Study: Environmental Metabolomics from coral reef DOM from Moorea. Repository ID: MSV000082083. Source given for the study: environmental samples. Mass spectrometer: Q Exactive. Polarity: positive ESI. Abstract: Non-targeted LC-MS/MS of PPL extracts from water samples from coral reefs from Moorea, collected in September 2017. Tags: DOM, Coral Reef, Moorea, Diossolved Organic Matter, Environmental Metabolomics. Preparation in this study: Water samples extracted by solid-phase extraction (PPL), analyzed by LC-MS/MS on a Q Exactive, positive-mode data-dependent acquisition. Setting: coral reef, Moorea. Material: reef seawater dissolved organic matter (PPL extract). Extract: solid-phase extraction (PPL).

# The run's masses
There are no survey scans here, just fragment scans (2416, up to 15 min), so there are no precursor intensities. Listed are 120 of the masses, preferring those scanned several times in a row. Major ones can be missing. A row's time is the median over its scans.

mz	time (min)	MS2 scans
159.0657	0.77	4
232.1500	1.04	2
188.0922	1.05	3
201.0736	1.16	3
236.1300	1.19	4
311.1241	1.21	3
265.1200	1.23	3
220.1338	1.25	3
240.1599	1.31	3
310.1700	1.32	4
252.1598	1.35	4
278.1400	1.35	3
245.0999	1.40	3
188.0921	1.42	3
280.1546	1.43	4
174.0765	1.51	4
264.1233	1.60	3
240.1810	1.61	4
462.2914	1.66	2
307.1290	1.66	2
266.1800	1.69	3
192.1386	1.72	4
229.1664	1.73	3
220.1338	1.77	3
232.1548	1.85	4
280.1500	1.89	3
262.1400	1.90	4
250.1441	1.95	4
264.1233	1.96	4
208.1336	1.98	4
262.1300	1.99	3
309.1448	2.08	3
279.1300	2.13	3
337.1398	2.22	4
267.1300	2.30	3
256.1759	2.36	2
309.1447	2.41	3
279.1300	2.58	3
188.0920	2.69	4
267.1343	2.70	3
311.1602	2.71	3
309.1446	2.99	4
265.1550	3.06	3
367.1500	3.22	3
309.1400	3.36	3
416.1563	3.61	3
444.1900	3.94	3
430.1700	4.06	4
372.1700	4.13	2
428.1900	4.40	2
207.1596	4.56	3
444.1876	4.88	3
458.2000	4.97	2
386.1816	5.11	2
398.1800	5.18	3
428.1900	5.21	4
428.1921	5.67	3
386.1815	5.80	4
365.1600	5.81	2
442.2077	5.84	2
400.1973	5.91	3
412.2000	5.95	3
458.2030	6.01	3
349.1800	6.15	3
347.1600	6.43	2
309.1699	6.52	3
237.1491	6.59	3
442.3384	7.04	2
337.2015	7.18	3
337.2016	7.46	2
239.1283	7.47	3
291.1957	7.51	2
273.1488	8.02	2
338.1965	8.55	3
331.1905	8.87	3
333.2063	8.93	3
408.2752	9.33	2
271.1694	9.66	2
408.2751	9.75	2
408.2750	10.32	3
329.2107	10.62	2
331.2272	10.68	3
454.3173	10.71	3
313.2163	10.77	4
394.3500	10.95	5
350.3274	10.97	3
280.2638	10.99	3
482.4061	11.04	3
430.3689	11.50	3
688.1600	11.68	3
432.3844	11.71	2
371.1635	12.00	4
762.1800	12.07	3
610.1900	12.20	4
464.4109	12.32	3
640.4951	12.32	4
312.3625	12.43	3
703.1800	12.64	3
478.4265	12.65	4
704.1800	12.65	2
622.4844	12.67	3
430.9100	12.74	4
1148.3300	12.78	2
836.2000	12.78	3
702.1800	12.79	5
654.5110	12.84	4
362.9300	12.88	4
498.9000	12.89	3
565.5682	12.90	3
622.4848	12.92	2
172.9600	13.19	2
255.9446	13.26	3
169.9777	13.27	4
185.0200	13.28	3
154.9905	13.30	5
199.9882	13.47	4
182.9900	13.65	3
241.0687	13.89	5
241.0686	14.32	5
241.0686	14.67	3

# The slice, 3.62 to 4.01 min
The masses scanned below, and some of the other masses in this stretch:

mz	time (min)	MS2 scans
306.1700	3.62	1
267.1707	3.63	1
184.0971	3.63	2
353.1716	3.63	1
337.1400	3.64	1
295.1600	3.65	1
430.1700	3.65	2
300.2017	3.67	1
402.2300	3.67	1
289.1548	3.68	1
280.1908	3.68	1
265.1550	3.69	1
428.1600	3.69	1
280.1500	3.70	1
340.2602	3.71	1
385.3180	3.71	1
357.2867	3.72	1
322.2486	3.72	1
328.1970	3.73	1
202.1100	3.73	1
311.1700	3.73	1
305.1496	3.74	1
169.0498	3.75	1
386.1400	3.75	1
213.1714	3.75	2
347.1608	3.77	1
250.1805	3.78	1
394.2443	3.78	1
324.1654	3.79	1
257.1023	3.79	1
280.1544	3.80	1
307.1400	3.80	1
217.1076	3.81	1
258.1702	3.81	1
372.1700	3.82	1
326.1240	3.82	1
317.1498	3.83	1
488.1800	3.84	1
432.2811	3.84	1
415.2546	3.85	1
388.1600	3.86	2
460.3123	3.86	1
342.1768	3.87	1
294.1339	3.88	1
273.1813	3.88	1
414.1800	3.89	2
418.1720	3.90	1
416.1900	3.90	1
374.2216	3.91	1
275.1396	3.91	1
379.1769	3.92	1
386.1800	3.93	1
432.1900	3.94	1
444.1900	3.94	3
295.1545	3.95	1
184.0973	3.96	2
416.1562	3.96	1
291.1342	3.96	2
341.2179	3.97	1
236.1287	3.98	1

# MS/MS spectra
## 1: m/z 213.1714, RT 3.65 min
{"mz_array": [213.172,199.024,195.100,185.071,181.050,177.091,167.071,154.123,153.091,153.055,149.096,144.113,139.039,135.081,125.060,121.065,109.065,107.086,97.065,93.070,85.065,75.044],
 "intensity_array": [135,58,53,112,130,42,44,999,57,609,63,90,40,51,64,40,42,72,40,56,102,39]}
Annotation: Fragments with one fitting formula: 154.123 C9H16NO+, 144.113 C6H14N3O+.

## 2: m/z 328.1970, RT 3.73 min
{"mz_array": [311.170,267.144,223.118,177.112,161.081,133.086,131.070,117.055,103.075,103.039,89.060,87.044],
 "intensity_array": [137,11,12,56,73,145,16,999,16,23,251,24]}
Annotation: [M+NH4]+ of C13H26O8, probably COC(=O)COCCOCCOCCOCCOCCO. (p = 0.73). Likely class: Carboxylic acids and derivatives.
Possible structures for C13H26O8 [M+NH4]+ (probability):
  COC(=O)COCCOCCOCCOCCOCCO: 0.73
  something else: 0.27
Peak formulas, by exact mass:
  311.170: C13H27O8+
  177.112: C8H17O4+ (*CCOCCOCCOCCO)
  161.081: C7H13O4+
  133.086: C6H13O3+ (*CCOCCOCCO)
  117.055: C5H9O3+
  89.060: C4H9O2+ (*CCOCCO)

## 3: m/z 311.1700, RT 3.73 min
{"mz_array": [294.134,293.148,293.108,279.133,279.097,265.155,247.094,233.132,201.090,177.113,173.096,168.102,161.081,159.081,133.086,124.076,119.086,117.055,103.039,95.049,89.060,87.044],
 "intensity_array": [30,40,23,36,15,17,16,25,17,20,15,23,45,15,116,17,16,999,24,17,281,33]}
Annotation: Comes out with scan 2, and together they fit one molecule, C13H26O8, as [M+NH4]+ there and [M+H]+ here. Tentatively COC(=O)COCCOCCOCCOCCOCCO or a related isomer (C13H26O8, [M+H]+). (p = 0.51).
Possible structures for C13H26O8 [M+H]+ (probability):
  COC(=O)COCCOCCOCCOCCOCCO: 0.21
  something else: 0.79
Peak formulas, by exact mass:
  161.081: C7H13O4+
  133.086: C6H13O3+
  117.055: C5H9O3+
  89.060: C4H9O2+

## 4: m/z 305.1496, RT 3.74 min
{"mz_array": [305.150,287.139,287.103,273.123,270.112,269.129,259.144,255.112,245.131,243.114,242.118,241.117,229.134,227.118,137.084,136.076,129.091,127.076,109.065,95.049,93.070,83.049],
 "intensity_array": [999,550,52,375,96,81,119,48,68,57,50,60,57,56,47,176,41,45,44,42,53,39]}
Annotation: Ion formula probably C16H21N2O4+. (p = 0.84).
Peak formulas, by exact mass:
  305.150: C16H21N2O4+ (precursor)
  287.139: C16H19N2O3+
  273.123: C15H17N2O3+
  270.112: C16H16NO3+
  269.129: C16H17N2O2+
  259.144: C15H19N2O2+
  243.114: C14H15N2O2+
  242.118: C15H16NO2+
  229.134: C14H17N2O+
  227.118: C14H15N2O+
  136.076: C8H10NO+
  129.091: C7H13O2+
  127.076: C7H11O2+
  109.065: C7H9O+
  95.049: C6H7O+
  93.070: C7H9+
  83.049: C5H7O+

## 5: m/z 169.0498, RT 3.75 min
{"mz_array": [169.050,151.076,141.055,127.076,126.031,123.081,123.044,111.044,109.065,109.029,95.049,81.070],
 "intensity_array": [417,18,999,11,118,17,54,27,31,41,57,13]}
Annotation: The ion is C8H9O4+. (p = 1.00). Likely class: Organooxygen compounds.
Peak formulas, by exact mass:
  169.050: C8H9O4+ (precursor)
  141.055: C7H9O3+
  126.031: C6H6O3+•
  123.044: C7H7O2+
  109.029: C6H5O2+
  95.049: C6H7O+

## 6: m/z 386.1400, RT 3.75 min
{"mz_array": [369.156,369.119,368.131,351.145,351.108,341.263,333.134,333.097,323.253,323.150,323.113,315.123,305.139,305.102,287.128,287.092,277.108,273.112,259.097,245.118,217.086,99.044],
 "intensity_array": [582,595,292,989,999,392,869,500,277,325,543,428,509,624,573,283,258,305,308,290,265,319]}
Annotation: Likely metal adduct ion. A better scan would help confirm this. (p = 0.71)

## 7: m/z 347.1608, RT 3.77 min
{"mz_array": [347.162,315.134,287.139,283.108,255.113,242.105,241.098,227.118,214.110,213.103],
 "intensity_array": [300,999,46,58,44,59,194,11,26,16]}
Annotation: Tentatively COc1cc(-c2nc3c(n2O)C(=O)CC(C)(C)C3)cc(OC)c1OC or a related isomer (C18H22N2O5, [M+H]+). (p = 0.52).
Peak formulas, by exact mass:
  347.162: C18H23N2O5+ (precursor)
  315.134: C17H19N2O4+
  287.139: C16H19N2O3+
  283.108: C16H15N2O3+
  255.113: C15H15N2O2+
  241.098: C14H13N2O2+

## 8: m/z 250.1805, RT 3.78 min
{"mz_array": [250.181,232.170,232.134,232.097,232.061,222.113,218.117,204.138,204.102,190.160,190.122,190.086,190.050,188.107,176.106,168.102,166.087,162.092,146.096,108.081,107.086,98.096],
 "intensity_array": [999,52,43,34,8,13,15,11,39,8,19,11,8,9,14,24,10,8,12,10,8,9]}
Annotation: The ion is C15H24NO2+. (p = 0.91).
Peak formulas, by exact mass:
  250.181: C15H24NO2+ (precursor)
  232.170: C15H22NO+
  190.160: C13H20N+
  190.122: C12H16NO+
  188.107: C12H14NO+
  168.102: C9H14NO2+
  166.087: C9H12NO2+
  162.092: C10H12NO+
  146.096: C10H12N+
  108.081: C7H10N+
  107.086: C8H11+
  98.096: C6H12N+

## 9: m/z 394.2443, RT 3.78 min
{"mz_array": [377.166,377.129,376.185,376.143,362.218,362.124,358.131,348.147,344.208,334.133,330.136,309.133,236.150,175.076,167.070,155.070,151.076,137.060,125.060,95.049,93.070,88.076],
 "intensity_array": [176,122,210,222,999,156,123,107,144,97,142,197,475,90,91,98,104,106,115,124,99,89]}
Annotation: Ion formula probably C18H36NO8+. A better scan would help confirm this. (p = 0.73).
Peak formulas, by exact mass:
  362.218: C17H32NO7+
  344.208: C17H30NO6+
  236.150: C10H22NO5+
  175.076: C11H11O2+
  167.070: C9H11O3+
  155.070: C8H11O3+
  151.076: C9H11O2+
  137.060: C8H9O2+
  125.060: C7H9O2+
  95.049: C6H7O+
  93.070: C7H9+
  88.076: C4H10NO+

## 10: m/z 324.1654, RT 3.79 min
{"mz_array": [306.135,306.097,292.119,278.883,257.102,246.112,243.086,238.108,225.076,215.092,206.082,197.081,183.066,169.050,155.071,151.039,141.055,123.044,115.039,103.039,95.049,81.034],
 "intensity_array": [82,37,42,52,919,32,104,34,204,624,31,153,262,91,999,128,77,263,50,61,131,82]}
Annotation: Likely formula C13H22O8 ([M+NH4]+, ion C13H26NO8+). (p = 0.95).
Peak formulas, by exact mass:
  257.102: C12H17O6+
  243.086: C11H15O6+
  225.076: C11H13O5+
  215.092: C10H15O5+
  197.081: C10H13O4+
  169.050: C8H9O4+
  155.071: C8H11O3+
  151.039: C8H7O3+
  141.055: C7H9O3+
  123.044: C7H7O2+
  115.039: C5H7O3+
  103.039: C4H7O3+
  95.049: C6H7O+
  81.034: C5H5O+

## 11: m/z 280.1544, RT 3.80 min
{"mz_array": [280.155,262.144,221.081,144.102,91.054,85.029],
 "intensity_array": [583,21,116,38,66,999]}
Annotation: The ion is C15H22NO4+. (p = 1.00).
Peak formulas, by exact mass:
  280.155: C15H22NO4+ (precursor)
  221.081: C12H13O4+
  91.054: C7H7+
  85.029: C4H5O2+

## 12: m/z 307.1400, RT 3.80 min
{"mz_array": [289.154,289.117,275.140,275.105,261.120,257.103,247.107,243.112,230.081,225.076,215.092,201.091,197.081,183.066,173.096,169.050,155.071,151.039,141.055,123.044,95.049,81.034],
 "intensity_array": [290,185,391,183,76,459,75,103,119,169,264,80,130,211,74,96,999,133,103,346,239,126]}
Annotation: Appears at about the same time as scan 10, and together they fit one molecule, C13H22O8, as [M+NH4]+ there and [M+H]+ here. Going by this scan only: Fragments with one fitting formula: 155.071 C8H11O3+, 123.044 C7H7O2+, 95.049 C6H7O+, 81.034 C5H5O+.

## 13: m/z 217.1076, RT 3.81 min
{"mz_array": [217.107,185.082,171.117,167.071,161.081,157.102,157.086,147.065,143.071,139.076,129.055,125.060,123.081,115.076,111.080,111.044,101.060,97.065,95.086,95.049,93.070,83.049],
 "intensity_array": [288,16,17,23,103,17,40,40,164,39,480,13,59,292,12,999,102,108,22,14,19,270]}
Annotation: The ion is C10H17O5+. (p = 0.94).
Peak formulas, by exact mass:
  217.107: C10H17O5+ (precursor)
  161.081: C7H13O4+
  157.086: C8H13O3+
  147.065: C6H11O4+
  143.071: C7H11O3+
  129.055: C6H9O3+
  123.081: C8H11O+
  115.076: C6H11O2+
  111.044: C6H7O2+
  101.060: C5H9O2+
  97.065: C6H9O+
  83.049: C5H7O+

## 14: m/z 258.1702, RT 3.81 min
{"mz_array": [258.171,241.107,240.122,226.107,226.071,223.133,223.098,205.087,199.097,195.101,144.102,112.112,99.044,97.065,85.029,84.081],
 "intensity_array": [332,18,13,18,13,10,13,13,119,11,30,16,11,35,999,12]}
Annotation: Fragments are those of a acylcarnitine. Mass fits CAR 6:1, C13H23NO4, as [M+H]+.
Peak formulas, by exact mass:
  258.171: C13H24NO4+ (precursor)
  199.097: C10H15O4+
  85.029: C4H5O2+

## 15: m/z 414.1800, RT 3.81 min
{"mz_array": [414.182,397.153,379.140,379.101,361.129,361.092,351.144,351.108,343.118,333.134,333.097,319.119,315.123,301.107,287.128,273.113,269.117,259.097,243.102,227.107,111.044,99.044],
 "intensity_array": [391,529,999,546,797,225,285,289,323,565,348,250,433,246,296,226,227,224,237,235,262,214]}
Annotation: Likely metal adduct ion. (p = 0.75)

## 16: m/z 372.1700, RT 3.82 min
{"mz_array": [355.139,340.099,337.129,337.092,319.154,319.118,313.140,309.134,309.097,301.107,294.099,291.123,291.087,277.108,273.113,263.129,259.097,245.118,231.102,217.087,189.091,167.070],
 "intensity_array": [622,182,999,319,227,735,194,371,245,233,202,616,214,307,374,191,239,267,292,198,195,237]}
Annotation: Likely metal adduct ion. (p = 0.80)

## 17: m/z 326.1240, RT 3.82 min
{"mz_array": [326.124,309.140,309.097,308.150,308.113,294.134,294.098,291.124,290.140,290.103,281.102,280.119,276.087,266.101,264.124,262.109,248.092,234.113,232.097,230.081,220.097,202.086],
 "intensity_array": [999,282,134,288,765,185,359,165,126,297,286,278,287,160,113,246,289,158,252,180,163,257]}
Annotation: Likely formula C15H19NO7 ([M+H]+, ion C15H20NO7+). (p = 0.85).
Peak formulas, by exact mass:
  326.124: C15H20NO7+ (precursor)
  309.097: C15H17O7+
  308.113: C15H18NO6+
  294.098: C14H16NO6+
  290.103: C15H16NO5+
  281.102: C14H17O6+
  280.119: C14H18NO5+
  276.087: C14H14NO5+
  264.124: C14H18NO4+
  262.109: C14H16NO4+
  248.092: C13H14NO4+
  234.113: C13H16NO3+
  232.097: C13H14NO3+
  230.081: C13H12NO3+
  220.097: C12H14NO3+
  202.086: C12H12NO2+

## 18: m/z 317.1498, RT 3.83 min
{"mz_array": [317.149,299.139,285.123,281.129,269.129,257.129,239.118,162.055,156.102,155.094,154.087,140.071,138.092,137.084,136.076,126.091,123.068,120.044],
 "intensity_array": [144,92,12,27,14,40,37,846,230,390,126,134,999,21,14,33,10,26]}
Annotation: The ion is C17H21N2O4+. (p = 1.00).
Peak formulas, by exact mass:
  317.149: C17H21N2O4+ (precursor)
  299.139: C17H19N2O3+
  162.055: C9H8NO2+
  156.102: C8H14NO2+
  154.087: C8H12NO2+
  140.071: C7H10NO2+
  138.092: C8H12NO+

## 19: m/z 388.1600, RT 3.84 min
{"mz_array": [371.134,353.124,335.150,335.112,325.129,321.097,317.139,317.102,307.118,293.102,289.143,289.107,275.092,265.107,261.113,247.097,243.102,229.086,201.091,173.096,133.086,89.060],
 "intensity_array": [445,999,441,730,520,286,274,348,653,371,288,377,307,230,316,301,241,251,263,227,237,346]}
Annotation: Likely formula C17H22O9 ([M+NH4]+, ion C17H26NO9+). (p = 0.97).
Peak formulas, by exact mass:
  371.134: C17H23O9+
  353.124: C17H21O8+
  335.112: C17H19O7+
  325.129: C16H21O7+
  321.097: C16H17O7+
  317.102: C17H17O6+
  307.118: C16H19O6+
  293.102: C15H17O6+
  289.107: C16H17O5+
  275.092: C15H15O5+
  265.107: C14H17O5+
  261.113: C15H17O4+
  247.097: C14H15O4+
  243.102: C15H15O3+
  229.086: C14H13O3+
  201.091: C13H13O2+
  173.096: C12H13O+
  133.086: C6H13O3+
  89.060: C4H9O2+

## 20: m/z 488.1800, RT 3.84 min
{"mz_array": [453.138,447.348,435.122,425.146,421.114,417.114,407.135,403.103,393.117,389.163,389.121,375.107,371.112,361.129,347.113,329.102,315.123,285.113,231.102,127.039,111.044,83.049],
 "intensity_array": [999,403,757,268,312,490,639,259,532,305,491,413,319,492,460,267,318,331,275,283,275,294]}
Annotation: Likely formula C21H26O12 ([M+NH4]+, ion C21H30NO12+). (p = 0.93).
Peak formulas, by exact mass:
  453.138: C21H25O11+
  425.146: C20H25O10+
  421.114: C20H21O10+
  407.135: C20H23O9+
  403.103: C20H19O9+
  393.117: C19H21O9+
  375.107: C19H19O8+
  371.112: C20H19O7+
  361.129: C19H21O7+
  347.113: C18H19O7+
  329.102: C18H17O6+
  315.123: C18H19O5+
  231.102: C14H15O3+
  127.039: C6H7O3+
  111.044: C6H7O2+
  83.049: C5H7O+

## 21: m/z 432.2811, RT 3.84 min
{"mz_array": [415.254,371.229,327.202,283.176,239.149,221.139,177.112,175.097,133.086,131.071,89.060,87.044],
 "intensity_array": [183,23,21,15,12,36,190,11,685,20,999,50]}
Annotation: [M+NH4]+ of C18H38O10, probably Nonaethylene glycol, OCCOCCOCCOCCOCCOCCOCCOCCOCCO. (p = 0.88). Likely class: Organooxygen compounds.
Possible structures for C18H38O10 [M+NH4]+ (probability):
  Nonaethylene glycol, OCCOCCOCCOCCOCCOCCOCCOCCOCCO: 0.88
  something else: 0.12
Peak formulas, by exact mass:
  415.254: C18H39O10+
  177.112: C8H17O4+ (*CCOCCOCCOCCO)
  133.086: C6H13O3+ (*CCOCCOCCO)
  89.060: C4H9O2+ (*CCOCCO)
  87.044: C4H7O2+

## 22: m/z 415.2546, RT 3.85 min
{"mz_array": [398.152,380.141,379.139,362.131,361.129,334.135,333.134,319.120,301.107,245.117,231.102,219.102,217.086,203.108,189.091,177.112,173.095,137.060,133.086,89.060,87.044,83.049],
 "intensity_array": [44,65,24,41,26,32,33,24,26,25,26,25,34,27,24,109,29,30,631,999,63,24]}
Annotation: Appears at about the same time as scan 21, and together they fit one molecule, C18H38O10, as [M+NH4]+ there and [M+H]+ here. [M+H]+ of C18H38O10, probably Nonaethylene glycol, OCCOCCOCCOCCOCCOCCOCCOCCOCCO. (p = 0.87). Likely class: Organooxygen compounds.
Possible structures for C18H38O10 [M+H]+ (probability):
  Nonaethylene glycol, OCCOCCOCCOCCOCCOCCOCCOCCOCCO: 0.87
  something else: 0.13
Peak formulas, by exact mass:
  177.112: C8H17O4+ (*CCOCCOCCOCCO)
  133.086: C6H13O3+ (*CCOCCOCCO)
  89.060: C4H9O2+ (*CCOCCO)
  87.044: C4H7O2+

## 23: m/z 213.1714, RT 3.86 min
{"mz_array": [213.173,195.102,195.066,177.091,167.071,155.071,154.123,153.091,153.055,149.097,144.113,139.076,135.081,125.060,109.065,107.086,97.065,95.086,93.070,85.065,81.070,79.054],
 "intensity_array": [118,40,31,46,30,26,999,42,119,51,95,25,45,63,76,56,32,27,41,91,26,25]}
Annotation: Ranked ion formulas (unconfirmed): C10H21N4O+, score 0.17. Fragments with one fitting formula: 154.123 C9H16NO+, 144.113 C6H14N3O+.

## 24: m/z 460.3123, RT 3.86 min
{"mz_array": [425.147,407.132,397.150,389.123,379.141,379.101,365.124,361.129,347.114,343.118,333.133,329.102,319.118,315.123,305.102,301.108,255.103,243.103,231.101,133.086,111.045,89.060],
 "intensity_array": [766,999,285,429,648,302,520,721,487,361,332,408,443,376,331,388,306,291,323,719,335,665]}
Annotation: Likely formula C20H42O10 ([M+NH4]+, ion C20H46NO10+). Some main peaks are unassigned, so the spectrum may be mixed.

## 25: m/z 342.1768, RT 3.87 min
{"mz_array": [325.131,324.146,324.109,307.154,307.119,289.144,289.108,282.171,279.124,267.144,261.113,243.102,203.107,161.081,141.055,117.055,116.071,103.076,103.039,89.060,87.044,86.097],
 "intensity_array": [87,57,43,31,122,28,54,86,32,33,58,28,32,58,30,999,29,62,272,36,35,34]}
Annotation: Tentatively COC(=O)COCCOCCOCCOCCOCC(=O)O or a related isomer (C13H24O9, [M+NH4]+). (p = 0.51). Likely class: Carboxylic acids and derivatives.
Possible structures for C13H24O9 [M+NH4]+ (probability):
  COC(=O)COCCOCCOCCOCCOCC(=O)O: 0.24
  something else: 0.76
Peak formulas, by exact mass:
  161.081: C7H13O4+
  117.055: C5H9O3+
  103.076: C5H11O2+
  103.039: C4H7O3+

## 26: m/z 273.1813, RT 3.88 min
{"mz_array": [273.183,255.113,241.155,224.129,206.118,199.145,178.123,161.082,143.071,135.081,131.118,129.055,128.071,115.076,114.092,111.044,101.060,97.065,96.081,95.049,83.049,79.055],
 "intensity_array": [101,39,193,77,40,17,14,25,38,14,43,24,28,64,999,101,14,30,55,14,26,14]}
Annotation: Likely formula C13H24N2O4 ([M+H]+, ion C13H25N2O4+). (p = 0.99). Likely class: Fatty Acyls.
Possible structures for C13H24N2O4 [M+H]+ (probability):
  NC(=O)CCCCCNC(=O)CCCCCC(=O)O (in silico): 0.07
  COC(=O)CCCCC(=O)NCCCCCC(N)=O (in silico): 0.05
  something else: 0.88
Peak formulas, by exact mass:
  273.183: C13H25N2O4+ (precursor)
  241.155: C12H21N2O3+
  224.129: C12H18NO3+
  206.118: C12H16NO2+
  131.118: C6H15N2O+
  115.076: C6H11O2+
  114.092: C6H12NO+
  111.044: C6H7O2+
  96.081: C6H10N+

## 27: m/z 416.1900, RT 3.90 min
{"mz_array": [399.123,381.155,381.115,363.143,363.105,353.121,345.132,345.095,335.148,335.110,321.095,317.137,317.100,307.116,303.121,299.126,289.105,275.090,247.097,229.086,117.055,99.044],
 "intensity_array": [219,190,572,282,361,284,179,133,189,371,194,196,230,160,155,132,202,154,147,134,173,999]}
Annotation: Ion formula probably C19H30NO9+. A better scan would help confirm this.

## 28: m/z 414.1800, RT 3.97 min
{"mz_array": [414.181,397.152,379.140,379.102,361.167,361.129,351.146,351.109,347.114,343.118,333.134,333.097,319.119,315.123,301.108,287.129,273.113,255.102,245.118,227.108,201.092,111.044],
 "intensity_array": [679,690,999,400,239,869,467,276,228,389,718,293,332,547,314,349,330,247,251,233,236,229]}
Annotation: Likely metal adduct ion. (p = 0.74)

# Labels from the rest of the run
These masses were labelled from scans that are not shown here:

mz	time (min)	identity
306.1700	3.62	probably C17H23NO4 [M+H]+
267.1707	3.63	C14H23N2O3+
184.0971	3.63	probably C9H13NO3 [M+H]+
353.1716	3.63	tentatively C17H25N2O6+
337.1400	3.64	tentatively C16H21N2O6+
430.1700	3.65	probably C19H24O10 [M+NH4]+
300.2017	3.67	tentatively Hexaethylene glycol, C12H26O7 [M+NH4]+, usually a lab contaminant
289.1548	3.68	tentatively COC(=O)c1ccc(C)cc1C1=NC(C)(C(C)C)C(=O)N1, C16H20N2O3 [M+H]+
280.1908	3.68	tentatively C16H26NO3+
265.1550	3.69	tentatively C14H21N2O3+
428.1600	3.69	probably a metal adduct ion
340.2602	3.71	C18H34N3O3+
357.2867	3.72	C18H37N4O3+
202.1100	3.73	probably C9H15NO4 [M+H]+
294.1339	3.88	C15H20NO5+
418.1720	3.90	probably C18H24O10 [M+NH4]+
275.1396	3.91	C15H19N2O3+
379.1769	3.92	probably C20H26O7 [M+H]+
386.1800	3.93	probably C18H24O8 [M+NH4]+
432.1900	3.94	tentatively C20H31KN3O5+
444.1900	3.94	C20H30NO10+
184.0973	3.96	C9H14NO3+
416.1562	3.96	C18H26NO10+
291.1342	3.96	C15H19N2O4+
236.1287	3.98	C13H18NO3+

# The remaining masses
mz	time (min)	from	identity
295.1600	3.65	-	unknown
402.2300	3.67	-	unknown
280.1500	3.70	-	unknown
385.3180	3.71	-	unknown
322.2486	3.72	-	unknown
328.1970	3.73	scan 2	likely COC(=O)COCCOCCOCCOCCOCCO, C13H26O8 [M+NH4]+, usually a lab contaminant
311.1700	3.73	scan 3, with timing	probably [M+H]+ of the molecule that gives 328.1970 (likely COC(=O)COCCOCCOCCOCCOCCO), usually a lab contaminant
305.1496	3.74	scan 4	tentatively C16H21N2O4+
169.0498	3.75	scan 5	C8H9O4+
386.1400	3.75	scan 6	probably a metal adduct ion
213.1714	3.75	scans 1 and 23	unknown
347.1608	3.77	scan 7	tentatively COc1cc(-c2nc3c(n2O)C(=O)CC(C)(C)C3)cc(OC)c1OC or an isomer, C18H22N2O5 [M+H]+
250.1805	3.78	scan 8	C15H24NO2+
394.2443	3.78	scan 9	tentatively C18H36NO8+
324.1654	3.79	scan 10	probably C13H22O8 [M+NH4]+
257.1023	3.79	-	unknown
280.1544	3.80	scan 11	C15H22NO4+
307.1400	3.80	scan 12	unknown
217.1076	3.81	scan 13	C10H17O5+
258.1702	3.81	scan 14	CAR 6:1, C13H23NO4 [M+H]+
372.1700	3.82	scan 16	probably a metal adduct ion
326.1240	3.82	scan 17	probably C15H19NO7 [M+H]+
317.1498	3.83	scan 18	C17H21N2O4+
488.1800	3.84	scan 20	probably C21H26O12 [M+NH4]+
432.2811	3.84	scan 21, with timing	probably [M+NH4]+ of the molecule that gives 415.2546 (likely Nonaethylene glycol), usually a lab contaminant
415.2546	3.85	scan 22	likely Nonaethylene glycol, C18H38O10 [M+H]+, usually a lab contaminant
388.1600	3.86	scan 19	probably C17H22O9 [M+NH4]+
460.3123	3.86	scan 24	probably C20H42O10 [M+NH4]+ (the spectrum may be mixed), in a PEG-type series, so probably a contaminant
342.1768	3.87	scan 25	tentatively COC(=O)COCCOCCOCCOCCOCC(=O)O or an isomer, C13H24O9 [M+NH4]+, usually a lab contaminant
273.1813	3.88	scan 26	probably C13H24N2O4 [M+H]+
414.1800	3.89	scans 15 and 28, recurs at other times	probably a metal adduct ion (perhaps background, or a peak's tail)
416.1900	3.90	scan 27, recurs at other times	tentatively C19H30NO9+ (perhaps background, or a peak's tail)
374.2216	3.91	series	likely a PEG-type polymer or detergent, in a series 44.026 Da apart in neutral mass
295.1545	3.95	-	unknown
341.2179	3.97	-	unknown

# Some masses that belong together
- At 3.73 min, 2 masses probably come from one molecule, likely COC(=O)COCCOCCOCCOCCOCCO (C13H26O8), usually a lab contaminant: 328.1970 [M+NH4]+ and 311.1700 [M+H]+.
- At 3.85 min, 2 masses probably come from one molecule, likely Nonaethylene glycol (C18H38O10), usually a lab contaminant: 415.2546 [M+H]+ and 432.2811 [M+NH4]+.